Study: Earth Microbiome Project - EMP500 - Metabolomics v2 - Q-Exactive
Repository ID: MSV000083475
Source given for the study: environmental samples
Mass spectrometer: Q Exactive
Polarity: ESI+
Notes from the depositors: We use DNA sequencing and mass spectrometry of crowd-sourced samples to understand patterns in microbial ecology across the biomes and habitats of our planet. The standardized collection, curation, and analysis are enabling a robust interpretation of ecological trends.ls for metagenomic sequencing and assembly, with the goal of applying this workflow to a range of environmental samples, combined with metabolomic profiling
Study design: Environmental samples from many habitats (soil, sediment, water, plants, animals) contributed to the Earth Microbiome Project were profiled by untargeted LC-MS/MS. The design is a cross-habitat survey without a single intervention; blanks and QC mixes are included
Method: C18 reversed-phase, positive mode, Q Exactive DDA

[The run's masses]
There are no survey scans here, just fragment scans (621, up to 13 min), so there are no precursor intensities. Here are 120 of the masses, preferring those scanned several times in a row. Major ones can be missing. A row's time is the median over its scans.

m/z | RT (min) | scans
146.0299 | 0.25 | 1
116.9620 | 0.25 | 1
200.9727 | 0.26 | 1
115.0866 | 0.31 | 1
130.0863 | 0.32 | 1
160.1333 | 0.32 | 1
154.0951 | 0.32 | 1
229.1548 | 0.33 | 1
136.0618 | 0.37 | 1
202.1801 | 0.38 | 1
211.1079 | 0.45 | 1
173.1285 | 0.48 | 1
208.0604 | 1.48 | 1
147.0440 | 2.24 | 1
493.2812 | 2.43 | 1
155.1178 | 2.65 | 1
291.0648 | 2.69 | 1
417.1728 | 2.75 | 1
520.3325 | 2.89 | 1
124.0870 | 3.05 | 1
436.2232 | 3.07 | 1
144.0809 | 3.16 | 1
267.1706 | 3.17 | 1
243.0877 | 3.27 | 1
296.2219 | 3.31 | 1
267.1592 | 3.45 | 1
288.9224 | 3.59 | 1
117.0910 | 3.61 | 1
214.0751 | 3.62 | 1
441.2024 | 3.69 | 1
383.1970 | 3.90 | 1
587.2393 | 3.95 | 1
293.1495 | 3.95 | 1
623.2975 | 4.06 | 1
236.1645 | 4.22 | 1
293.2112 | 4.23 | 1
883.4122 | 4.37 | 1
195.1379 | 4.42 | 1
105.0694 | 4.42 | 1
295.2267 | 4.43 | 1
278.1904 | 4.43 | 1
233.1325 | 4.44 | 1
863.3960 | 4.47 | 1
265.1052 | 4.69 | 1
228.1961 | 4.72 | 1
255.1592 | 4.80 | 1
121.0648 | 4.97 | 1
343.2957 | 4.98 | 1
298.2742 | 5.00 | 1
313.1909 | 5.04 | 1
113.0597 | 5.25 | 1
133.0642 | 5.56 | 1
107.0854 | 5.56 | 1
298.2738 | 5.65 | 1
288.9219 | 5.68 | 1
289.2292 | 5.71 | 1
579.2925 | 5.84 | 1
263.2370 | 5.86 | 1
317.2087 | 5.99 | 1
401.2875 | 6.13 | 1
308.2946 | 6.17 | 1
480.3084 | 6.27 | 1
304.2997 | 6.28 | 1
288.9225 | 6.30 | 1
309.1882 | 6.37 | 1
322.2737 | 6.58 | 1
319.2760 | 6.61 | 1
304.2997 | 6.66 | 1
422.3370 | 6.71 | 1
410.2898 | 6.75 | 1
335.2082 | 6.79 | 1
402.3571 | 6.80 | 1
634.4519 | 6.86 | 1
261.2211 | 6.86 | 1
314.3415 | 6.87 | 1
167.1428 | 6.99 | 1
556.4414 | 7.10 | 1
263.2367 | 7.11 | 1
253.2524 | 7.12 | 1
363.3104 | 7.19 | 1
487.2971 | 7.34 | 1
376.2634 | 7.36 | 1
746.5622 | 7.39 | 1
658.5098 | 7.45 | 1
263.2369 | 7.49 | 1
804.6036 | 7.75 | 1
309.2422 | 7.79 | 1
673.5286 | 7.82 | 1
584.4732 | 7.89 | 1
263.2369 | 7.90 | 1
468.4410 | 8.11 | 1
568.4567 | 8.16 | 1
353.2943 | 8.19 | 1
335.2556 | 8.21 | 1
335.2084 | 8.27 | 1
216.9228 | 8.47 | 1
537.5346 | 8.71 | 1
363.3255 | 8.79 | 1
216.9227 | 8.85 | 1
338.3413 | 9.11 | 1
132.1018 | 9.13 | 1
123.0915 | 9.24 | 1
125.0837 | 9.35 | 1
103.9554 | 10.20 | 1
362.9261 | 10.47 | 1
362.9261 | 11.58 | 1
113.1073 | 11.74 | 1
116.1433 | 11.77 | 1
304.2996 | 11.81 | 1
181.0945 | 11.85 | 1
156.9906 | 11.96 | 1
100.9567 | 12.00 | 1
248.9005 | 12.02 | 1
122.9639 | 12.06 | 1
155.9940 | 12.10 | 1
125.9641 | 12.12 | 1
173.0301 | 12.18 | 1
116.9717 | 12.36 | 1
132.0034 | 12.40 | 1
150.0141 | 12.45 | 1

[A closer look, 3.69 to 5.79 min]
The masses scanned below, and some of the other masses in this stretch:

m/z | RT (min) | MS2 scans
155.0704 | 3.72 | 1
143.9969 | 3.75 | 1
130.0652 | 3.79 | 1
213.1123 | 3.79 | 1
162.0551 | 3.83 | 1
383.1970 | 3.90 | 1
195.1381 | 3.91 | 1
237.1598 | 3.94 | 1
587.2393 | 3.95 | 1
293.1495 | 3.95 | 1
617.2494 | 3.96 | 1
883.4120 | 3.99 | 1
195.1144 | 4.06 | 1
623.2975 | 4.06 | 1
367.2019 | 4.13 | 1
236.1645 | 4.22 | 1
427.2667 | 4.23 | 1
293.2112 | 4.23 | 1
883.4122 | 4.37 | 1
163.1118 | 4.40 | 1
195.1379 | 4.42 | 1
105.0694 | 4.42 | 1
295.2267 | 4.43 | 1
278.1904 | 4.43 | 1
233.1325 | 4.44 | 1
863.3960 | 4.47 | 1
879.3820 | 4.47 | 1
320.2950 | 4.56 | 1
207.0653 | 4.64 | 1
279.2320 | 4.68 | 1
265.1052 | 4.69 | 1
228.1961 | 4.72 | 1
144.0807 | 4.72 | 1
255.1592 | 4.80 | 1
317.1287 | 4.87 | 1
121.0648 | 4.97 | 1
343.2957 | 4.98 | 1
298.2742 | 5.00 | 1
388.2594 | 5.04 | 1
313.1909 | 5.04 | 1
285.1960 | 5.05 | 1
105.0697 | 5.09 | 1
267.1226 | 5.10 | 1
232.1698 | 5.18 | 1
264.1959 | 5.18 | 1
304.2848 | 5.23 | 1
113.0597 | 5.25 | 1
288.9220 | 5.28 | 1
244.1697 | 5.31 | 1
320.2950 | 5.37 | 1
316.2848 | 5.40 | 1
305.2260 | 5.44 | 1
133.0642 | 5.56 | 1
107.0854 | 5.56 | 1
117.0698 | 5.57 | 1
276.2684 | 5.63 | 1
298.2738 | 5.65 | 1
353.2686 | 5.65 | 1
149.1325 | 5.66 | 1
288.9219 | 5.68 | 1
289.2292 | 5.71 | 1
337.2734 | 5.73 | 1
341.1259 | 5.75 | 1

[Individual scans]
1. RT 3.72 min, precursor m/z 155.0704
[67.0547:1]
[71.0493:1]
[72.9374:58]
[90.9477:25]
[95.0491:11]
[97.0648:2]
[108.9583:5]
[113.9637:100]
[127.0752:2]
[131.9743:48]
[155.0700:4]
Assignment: Composition C8H11O3+; not identified further. Much of the strong signal is not assigned to this ion.

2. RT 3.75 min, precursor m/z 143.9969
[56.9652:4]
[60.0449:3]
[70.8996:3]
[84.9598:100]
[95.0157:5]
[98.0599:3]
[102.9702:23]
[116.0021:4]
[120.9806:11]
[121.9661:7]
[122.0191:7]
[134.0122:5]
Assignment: Reads as inorganic or metal-containing ion. (p = 0.80)

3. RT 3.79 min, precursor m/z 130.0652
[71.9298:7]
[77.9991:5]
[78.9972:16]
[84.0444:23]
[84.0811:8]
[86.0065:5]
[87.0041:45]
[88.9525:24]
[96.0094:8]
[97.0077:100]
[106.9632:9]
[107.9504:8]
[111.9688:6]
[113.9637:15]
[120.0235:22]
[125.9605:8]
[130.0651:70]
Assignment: Composition C9H8N+; not identified further. A better scan would help confirm this. Much of the strong signal is not assigned to this ion.

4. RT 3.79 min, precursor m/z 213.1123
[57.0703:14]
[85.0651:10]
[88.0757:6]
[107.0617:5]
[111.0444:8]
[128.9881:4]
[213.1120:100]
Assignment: Tentative composition C11H17O4+. (p = 0.82).
Peaks: 213.1120 precursor; 111.0444 C6H7O2+; 85.0651 C5H9O+; 57.0703 C4H9+
Possible structures for C11H16O4 [M+H]+ (probability): 7% (2,5-dimethyl-4-oxofuran-3-yl) 3-methylbutanoate, CC1=C(OC(=O)CC(C)C)C(=O)C(C)O1; 5% 1-O-butyl 4-O-prop-2-enyl (Z)-but-2-enedioate, C=CCOC(=O)C=CC(=O)OCCCC; 3% CCCCC(=O)C(O)C1CC=CC(=O)O1 (in silico); 85% something else

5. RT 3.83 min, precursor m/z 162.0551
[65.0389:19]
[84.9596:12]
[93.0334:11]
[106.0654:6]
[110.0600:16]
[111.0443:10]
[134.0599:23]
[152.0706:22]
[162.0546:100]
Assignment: [M+H-H2O]+ of C9H9NO3; best candidate, uncertain: 3-acetamidobenzoic acid, CC(=O)Nc1cccc(C(=O)O)c1.

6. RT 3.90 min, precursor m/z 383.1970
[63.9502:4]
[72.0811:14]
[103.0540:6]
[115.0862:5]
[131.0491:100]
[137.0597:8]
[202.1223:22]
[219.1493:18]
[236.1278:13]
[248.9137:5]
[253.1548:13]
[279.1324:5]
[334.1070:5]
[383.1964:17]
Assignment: Likely formula C22H26N2O4 ([M+H]+, ion C22H27N2O4+). (p = 0.96). Class: Cinnamic acids and derivatives.
Peaks: 383.1964 precursor; 253.1548 C13H21N2O3+; 236.1278 C13H18NO3+; 219.1493 C13H19N2O+; 202.1223 C13H16NO+; 137.0597 C8H9O2+; 131.0491 C9H7O+; 115.0862 C5H11N2O+; 103.0540 C8H7+; 72.0811 C4H10N+
Possible structures for C22H26N2O4 [M+H]+ (probability): 19% O=C(C=Cc1ccccc1)NCCCCNC(=O)CCc1ccc(O)c(O)c1 (in silico); 81% something else

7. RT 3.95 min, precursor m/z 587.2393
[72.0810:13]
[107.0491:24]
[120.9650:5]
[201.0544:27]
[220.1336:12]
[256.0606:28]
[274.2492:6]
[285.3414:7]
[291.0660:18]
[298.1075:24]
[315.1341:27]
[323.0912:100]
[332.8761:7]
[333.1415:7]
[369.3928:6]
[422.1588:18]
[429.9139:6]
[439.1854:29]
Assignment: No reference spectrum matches. Formula candidates: C33H35N2O8+, score 0.20. Fragments with one fitting formula: 107.0491 C7H7O+, 72.0810 C4H10N+.

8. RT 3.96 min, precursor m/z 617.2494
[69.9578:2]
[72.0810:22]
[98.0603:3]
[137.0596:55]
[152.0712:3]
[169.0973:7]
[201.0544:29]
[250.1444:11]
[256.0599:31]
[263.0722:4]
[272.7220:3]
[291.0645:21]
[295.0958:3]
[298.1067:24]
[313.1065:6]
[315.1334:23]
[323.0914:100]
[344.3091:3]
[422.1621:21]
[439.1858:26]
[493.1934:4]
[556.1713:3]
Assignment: Likely formula C34H36N2O9 ([M+H]+, ion C34H37N2O9+). (p = 0.81).
Peaks: 439.1858 C24H27N2O6+; 422.1621 C27H22N2O3+•; 323.0914 C19H15O5+; 315.1334 C17H19N2O4+; 313.1065 C18H17O5+; 298.1067 C17H16NO4+; 291.0645 C18H11O4+; 256.0599 C14H10NO4+; 250.1444 C14H20NO3+; 201.0544 C12H9O3+; 169.0973 C8H13N2O2+; 137.0596 C8H9O2+; 72.0810 C4H10N+

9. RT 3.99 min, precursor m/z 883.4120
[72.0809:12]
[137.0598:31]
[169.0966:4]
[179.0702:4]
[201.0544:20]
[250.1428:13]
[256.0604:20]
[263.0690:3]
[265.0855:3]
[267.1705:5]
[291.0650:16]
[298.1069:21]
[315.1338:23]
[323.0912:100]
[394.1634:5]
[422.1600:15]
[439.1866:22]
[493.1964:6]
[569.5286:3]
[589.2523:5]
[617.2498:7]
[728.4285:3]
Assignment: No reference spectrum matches. No confident formula. Fragments with one fitting formula: 137.0598 C8H9O2+, 72.0809 C4H10N+.

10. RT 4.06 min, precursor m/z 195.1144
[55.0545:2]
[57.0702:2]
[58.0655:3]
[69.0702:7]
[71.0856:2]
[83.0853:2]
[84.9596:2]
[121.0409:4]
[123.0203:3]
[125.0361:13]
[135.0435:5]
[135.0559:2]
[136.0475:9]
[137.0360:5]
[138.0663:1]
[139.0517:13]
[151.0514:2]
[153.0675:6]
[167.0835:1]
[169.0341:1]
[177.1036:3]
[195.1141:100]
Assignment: Tentatively Octylphosphonic acid, CCCCCCCCP(=O)(O)O or a related isomer (C8H19O3P, [M+H]+). (p = 0.56). Class: Organic phosphonic acids and derivatives.
Peaks: 195.1141 precursor; 167.0835 C6H16O3P+; 153.0675 C5H14O3P+; 151.0514 C5H12O3P+; 139.0517 C4H12O3P+; 137.0360 C4H10O3P+; 125.0361 C3H10O3P+; 123.0203 C3H8O3P+; 83.0853 C6H11+; 71.0856 C5H11+; 69.0702 C5H9+; 57.0702 C4H9+; 55.0545 C4H7+
Possible structures for C8H19O3P [M+H]+ (probability): 42% Octylphosphonic acid, CCCCCCCCP(=O)(O)O; 58% something else

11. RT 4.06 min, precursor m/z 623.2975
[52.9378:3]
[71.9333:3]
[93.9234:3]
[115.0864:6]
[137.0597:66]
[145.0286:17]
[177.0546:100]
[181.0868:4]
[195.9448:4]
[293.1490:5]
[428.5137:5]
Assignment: Tentative composition C30H49NaO10P+. Another ion of the same compound would help confirm this. (p = 0.53).
Peaks: 293.1490 C11H27NaO5P+; 181.0868 C10H13O3+; 177.0546 C10H9O3+; 145.0286 C9H5O2+; 137.0597 C8H9O2+

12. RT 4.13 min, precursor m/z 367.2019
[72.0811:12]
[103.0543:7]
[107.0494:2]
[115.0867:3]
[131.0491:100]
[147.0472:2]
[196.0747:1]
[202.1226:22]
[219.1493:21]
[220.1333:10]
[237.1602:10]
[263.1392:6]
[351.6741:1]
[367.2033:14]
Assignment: Likely formula C22H26N2O3 ([M+H]+, ion C22H27N2O3+). (p = 0.89).
Peaks: 367.2033 precursor; 263.1392 C14H19N2O3+; 237.1602 C13H21N2O2+; 220.1333 C13H18NO2+; 219.1493 C13H19N2O+; 202.1226 C13H16NO+; 131.0491 C9H7O+; 103.0543 C8H7+; 72.0811 C4H10N+
Possible structures for C22H26N2O3 [M+H]+ (probability): 13% O=C(C=Cc1ccccc1)NCCCCNC(=O)CCc1ccc(O)cc1 (in silico); 5% O=C(C=Cc1ccccc1)NCCCCNC(=O)C(O)Cc1ccccc1 (in silico); 82% something else

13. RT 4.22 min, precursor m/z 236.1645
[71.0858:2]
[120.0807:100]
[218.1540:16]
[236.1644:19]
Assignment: Likely formula C14H21NO2 ([M+H]+, ion C14H22NO2+). (p = 0.86).
Peaks: 236.1644 precursor; 218.1540 C14H20NO+; 120.0807 C8H10N+

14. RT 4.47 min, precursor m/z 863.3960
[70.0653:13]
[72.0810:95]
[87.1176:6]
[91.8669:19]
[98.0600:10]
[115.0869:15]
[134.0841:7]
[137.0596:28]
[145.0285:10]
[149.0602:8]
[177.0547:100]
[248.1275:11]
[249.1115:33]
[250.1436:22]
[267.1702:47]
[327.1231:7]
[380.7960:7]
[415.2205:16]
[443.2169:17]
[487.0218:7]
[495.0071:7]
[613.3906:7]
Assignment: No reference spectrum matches. No confident formula. Fragments with one fitting formula: 115.0869 C5H11N2O+, 98.0600 C5H8NO+, 72.0810 C4H10N+, 70.0653 C4H8N+.

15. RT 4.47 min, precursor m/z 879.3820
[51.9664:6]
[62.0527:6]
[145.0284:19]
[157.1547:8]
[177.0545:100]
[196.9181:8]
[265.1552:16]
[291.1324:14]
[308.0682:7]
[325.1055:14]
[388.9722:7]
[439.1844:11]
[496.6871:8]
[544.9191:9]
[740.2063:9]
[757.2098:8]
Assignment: Likely formula C48H54N4O12 ([M+H]+, ion C48H55N4O12+). A better scan would help confirm this. (p = 0.82).
Peaks: 439.1844 C21H29NO9+•; 325.1055 C17H15N3O4+•; 265.1552 C14H21N2O3+; 177.0545 C10H9O3+; 145.0284 C9H5O2+

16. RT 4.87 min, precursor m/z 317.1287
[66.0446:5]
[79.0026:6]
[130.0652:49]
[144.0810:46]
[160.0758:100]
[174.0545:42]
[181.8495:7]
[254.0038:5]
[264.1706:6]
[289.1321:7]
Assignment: Likely formula C20H16N2O2 ([M+H]+, ion C20H17N2O2+). (p = 0.74).
Peaks: 174.0545 C10H8NO2+; 160.0758 C10H10NO+; 144.0810 C10H10N+; 130.0652 C9H8N+
Possible structures for C20H16N2O2 [M+H]+ (probability): 10% O=C(Cc1c[nH]c2ccccc12)OCc1ccc2ccccc2n1 (in silico); 6% 2-(1H-indol-3-yl)ethyl quinoline-4-carboxylate, O=C(OCCc1c[nH]c2ccccc12)c1ccnc2ccccc12; 3% O=C(Cc1c[nH]c2ccccc12)OCc1cccc2cccnc12 (in silico); 81% something else

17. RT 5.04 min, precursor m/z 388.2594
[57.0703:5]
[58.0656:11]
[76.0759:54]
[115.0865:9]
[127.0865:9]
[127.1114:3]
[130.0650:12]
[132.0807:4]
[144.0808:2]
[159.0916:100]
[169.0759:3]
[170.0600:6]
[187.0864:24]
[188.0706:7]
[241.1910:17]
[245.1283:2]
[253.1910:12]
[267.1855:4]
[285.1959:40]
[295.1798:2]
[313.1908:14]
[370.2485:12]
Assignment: Likely formula C22H33N3O3 ([M+H]+, ion C22H34N3O3+). (p = 0.99). Class: Carboxylic acids and derivatives.
Peaks: 370.2485 C22H32N3O2+; 313.1908 C19H25N2O2+; 285.1959 C18H25N2O+; 253.1910 C14H25N2O2+; 241.1910 C13H25N2O2+; 188.0706 C11H10NO2+; 187.0864 C11H11N2O+; 170.0600 C11H8NO+; 159.0916 C10H11N2+; 130.0650 C9H8N+; 127.0865 C6H11N2O+; 115.0865 C5H11N2O+; 76.0759 C3H10NO+; 58.0656 C3H8N+; 57.0703 C4H9+

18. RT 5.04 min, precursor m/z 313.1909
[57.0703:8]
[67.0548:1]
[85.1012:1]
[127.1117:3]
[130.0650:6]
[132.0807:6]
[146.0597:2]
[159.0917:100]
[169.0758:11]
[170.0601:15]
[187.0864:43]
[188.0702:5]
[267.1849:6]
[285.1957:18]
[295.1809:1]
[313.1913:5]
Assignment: Composition C19H25N2O2+; not identified further. (p = 1.00). Class: Carboxylic acids and derivatives.
Peaks: 313.1913 precursor; 285.1957 C18H25N2O+; 267.1849 C18H23N2+; 188.0702 C11H10NO2+; 187.0864 C11H11N2O+; 170.0601 C11H8NO+; 169.0758 C11H9N2+; 159.0917 C10H11N2+; 132.0807 C9H10N+; 130.0650 C9H8N+; 57.0703 C4H9+

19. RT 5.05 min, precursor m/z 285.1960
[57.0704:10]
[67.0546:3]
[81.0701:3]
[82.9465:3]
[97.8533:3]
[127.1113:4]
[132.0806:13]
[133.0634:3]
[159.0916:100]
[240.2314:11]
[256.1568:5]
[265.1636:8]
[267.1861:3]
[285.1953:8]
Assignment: Tentative composition C18H25N2O+. (p = 0.84).
Peaks: 285.1953 precursor; 159.0916 C10H11N2+; 132.0806 C9H10N+; 57.0704 C4H9+

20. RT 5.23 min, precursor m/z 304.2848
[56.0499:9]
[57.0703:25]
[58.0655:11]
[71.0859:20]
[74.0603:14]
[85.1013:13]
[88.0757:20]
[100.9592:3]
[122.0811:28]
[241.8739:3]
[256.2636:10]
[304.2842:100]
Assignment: Composition C17H38NO3+; not identified further. (p = 0.97). Class: Organonitrogen compounds.
Peaks: 304.2842 precursor; 256.2636 C16H34NO+; 122.0811 C4H12NO3+; 88.0757 C4H10NO+; 85.1013 C6H13+; 74.0603 C3H8NO+; 71.0859 C5H11+; 58.0655 C3H8N+; 57.0703 C4H9+; 56.0499 C3H6N+

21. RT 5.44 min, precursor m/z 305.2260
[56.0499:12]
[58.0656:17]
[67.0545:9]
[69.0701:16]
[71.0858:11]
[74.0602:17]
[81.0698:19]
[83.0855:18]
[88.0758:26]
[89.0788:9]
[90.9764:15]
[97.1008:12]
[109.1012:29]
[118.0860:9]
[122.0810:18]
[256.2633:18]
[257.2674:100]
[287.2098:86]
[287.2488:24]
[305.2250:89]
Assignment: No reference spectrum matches. No confident formula. Fragments with one fitting formula: 118.0860 C5H12NO2+, 109.1012 C8H13+, 97.1008 C7H13+, 88.0758 C4H10NO+, 83.0855 C6H11+, 81.0698 C6H9+, 74.0602 C3H8NO+, 71.0858 C5H11+, 69.0701 C5H9+, 67.0545 C5H7+, 58.0656 C3H8N+, 56.0499 C3H6N+.

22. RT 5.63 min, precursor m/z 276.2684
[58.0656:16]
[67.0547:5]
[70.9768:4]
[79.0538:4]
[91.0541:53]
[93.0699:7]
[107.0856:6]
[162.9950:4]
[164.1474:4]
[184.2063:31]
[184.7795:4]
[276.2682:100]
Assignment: Composition C19H34N+; not identified further. (p = 1.00). Class: Benzene and substituted derivatives.
Peaks: 276.2682 precursor; 184.2063 C12H26N+; 107.0856 C8H11+; 93.0699 C7H9+; 91.0541 C7H7+; 79.0538 C6H7+; 67.0547 C5H7+; 58.0656 C3H8N+

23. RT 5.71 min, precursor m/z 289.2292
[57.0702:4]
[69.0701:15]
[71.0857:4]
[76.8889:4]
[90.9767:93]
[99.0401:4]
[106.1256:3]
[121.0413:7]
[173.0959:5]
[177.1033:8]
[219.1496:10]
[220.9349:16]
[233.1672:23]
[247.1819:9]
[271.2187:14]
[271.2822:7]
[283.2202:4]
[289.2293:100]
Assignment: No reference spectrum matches. No confident formula. Losses from the precursor: H2O to 271.2187, C4H8 to 233.1672. Fragments with one fitting formula: 69.0701 C5H9+.

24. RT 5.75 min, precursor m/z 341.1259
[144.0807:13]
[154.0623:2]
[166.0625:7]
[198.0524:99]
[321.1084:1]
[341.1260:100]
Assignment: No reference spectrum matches. Formula candidates: C20H18N2NaO2+, score 0.10. Fragments with one fitting formula: 144.0807 C10H10N+.

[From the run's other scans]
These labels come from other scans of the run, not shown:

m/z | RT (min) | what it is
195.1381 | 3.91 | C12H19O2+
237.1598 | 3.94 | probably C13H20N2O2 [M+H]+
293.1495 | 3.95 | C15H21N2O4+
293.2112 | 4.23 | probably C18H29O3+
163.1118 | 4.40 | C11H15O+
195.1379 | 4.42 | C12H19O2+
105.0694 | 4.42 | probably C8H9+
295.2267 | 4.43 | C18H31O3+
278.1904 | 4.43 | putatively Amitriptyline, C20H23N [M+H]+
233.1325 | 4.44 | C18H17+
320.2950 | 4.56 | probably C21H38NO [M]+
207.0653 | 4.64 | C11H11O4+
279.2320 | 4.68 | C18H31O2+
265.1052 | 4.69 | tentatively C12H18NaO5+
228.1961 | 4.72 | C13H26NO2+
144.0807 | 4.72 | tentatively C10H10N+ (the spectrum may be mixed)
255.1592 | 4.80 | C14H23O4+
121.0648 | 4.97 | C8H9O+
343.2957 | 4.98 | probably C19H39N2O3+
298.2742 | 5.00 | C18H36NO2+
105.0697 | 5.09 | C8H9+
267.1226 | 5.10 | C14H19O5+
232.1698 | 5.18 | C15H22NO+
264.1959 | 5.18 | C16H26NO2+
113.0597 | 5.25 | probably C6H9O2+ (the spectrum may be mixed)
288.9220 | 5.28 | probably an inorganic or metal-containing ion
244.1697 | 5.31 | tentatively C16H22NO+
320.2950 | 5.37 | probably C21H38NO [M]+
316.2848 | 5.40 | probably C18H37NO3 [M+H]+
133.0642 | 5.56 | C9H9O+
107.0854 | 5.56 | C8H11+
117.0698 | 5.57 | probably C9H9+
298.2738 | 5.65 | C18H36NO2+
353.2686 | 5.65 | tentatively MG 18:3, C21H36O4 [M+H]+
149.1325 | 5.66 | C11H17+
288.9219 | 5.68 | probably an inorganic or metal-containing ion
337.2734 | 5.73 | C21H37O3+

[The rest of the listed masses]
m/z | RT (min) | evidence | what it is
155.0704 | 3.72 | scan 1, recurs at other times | probably C8H11O3+ (the spectrum may be mixed) (perhaps background, or a peak's tail)
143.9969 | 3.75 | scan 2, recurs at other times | probably an inorganic or metal-containing ion (perhaps background, or a peak's tail)
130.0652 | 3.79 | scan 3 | probably C9H8N+ (the spectrum may be mixed)
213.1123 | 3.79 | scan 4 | tentatively C11H17O4+
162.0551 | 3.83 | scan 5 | tentatively 3-acetamidobenzoic acid, C9H9NO3 [M+H-H2O]+
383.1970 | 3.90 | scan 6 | probably C22H26N2O4 [M+H]+
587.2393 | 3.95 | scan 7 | not assigned
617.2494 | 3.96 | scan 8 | probably C34H36N2O9 [M+H]+
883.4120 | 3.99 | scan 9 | not assigned
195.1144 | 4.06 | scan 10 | tentatively Octylphosphonic acid or an isomer, C8H19O3P [M+H]+, usually a lab contaminant
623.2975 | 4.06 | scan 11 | tentatively C30H49NaO10P+
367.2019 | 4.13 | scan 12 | probably C22H26N2O3 [M+H]+
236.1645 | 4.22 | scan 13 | probably C14H21NO2 [M+H]+
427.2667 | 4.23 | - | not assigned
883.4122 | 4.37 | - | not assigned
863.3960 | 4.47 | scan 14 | not assigned
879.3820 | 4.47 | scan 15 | probably C48H54N4O12 [M+H]+
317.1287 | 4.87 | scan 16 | probably C20H16N2O2 [M+H]+
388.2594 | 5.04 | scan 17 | probably C22H33N3O3 [M+H]+
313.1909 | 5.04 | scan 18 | C19H25N2O2+
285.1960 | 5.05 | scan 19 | tentatively C18H25N2O+
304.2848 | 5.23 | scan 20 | C17H38NO3+
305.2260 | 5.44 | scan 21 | not assigned
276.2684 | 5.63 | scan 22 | C19H34N+
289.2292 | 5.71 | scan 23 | not assigned
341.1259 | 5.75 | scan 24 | not assigned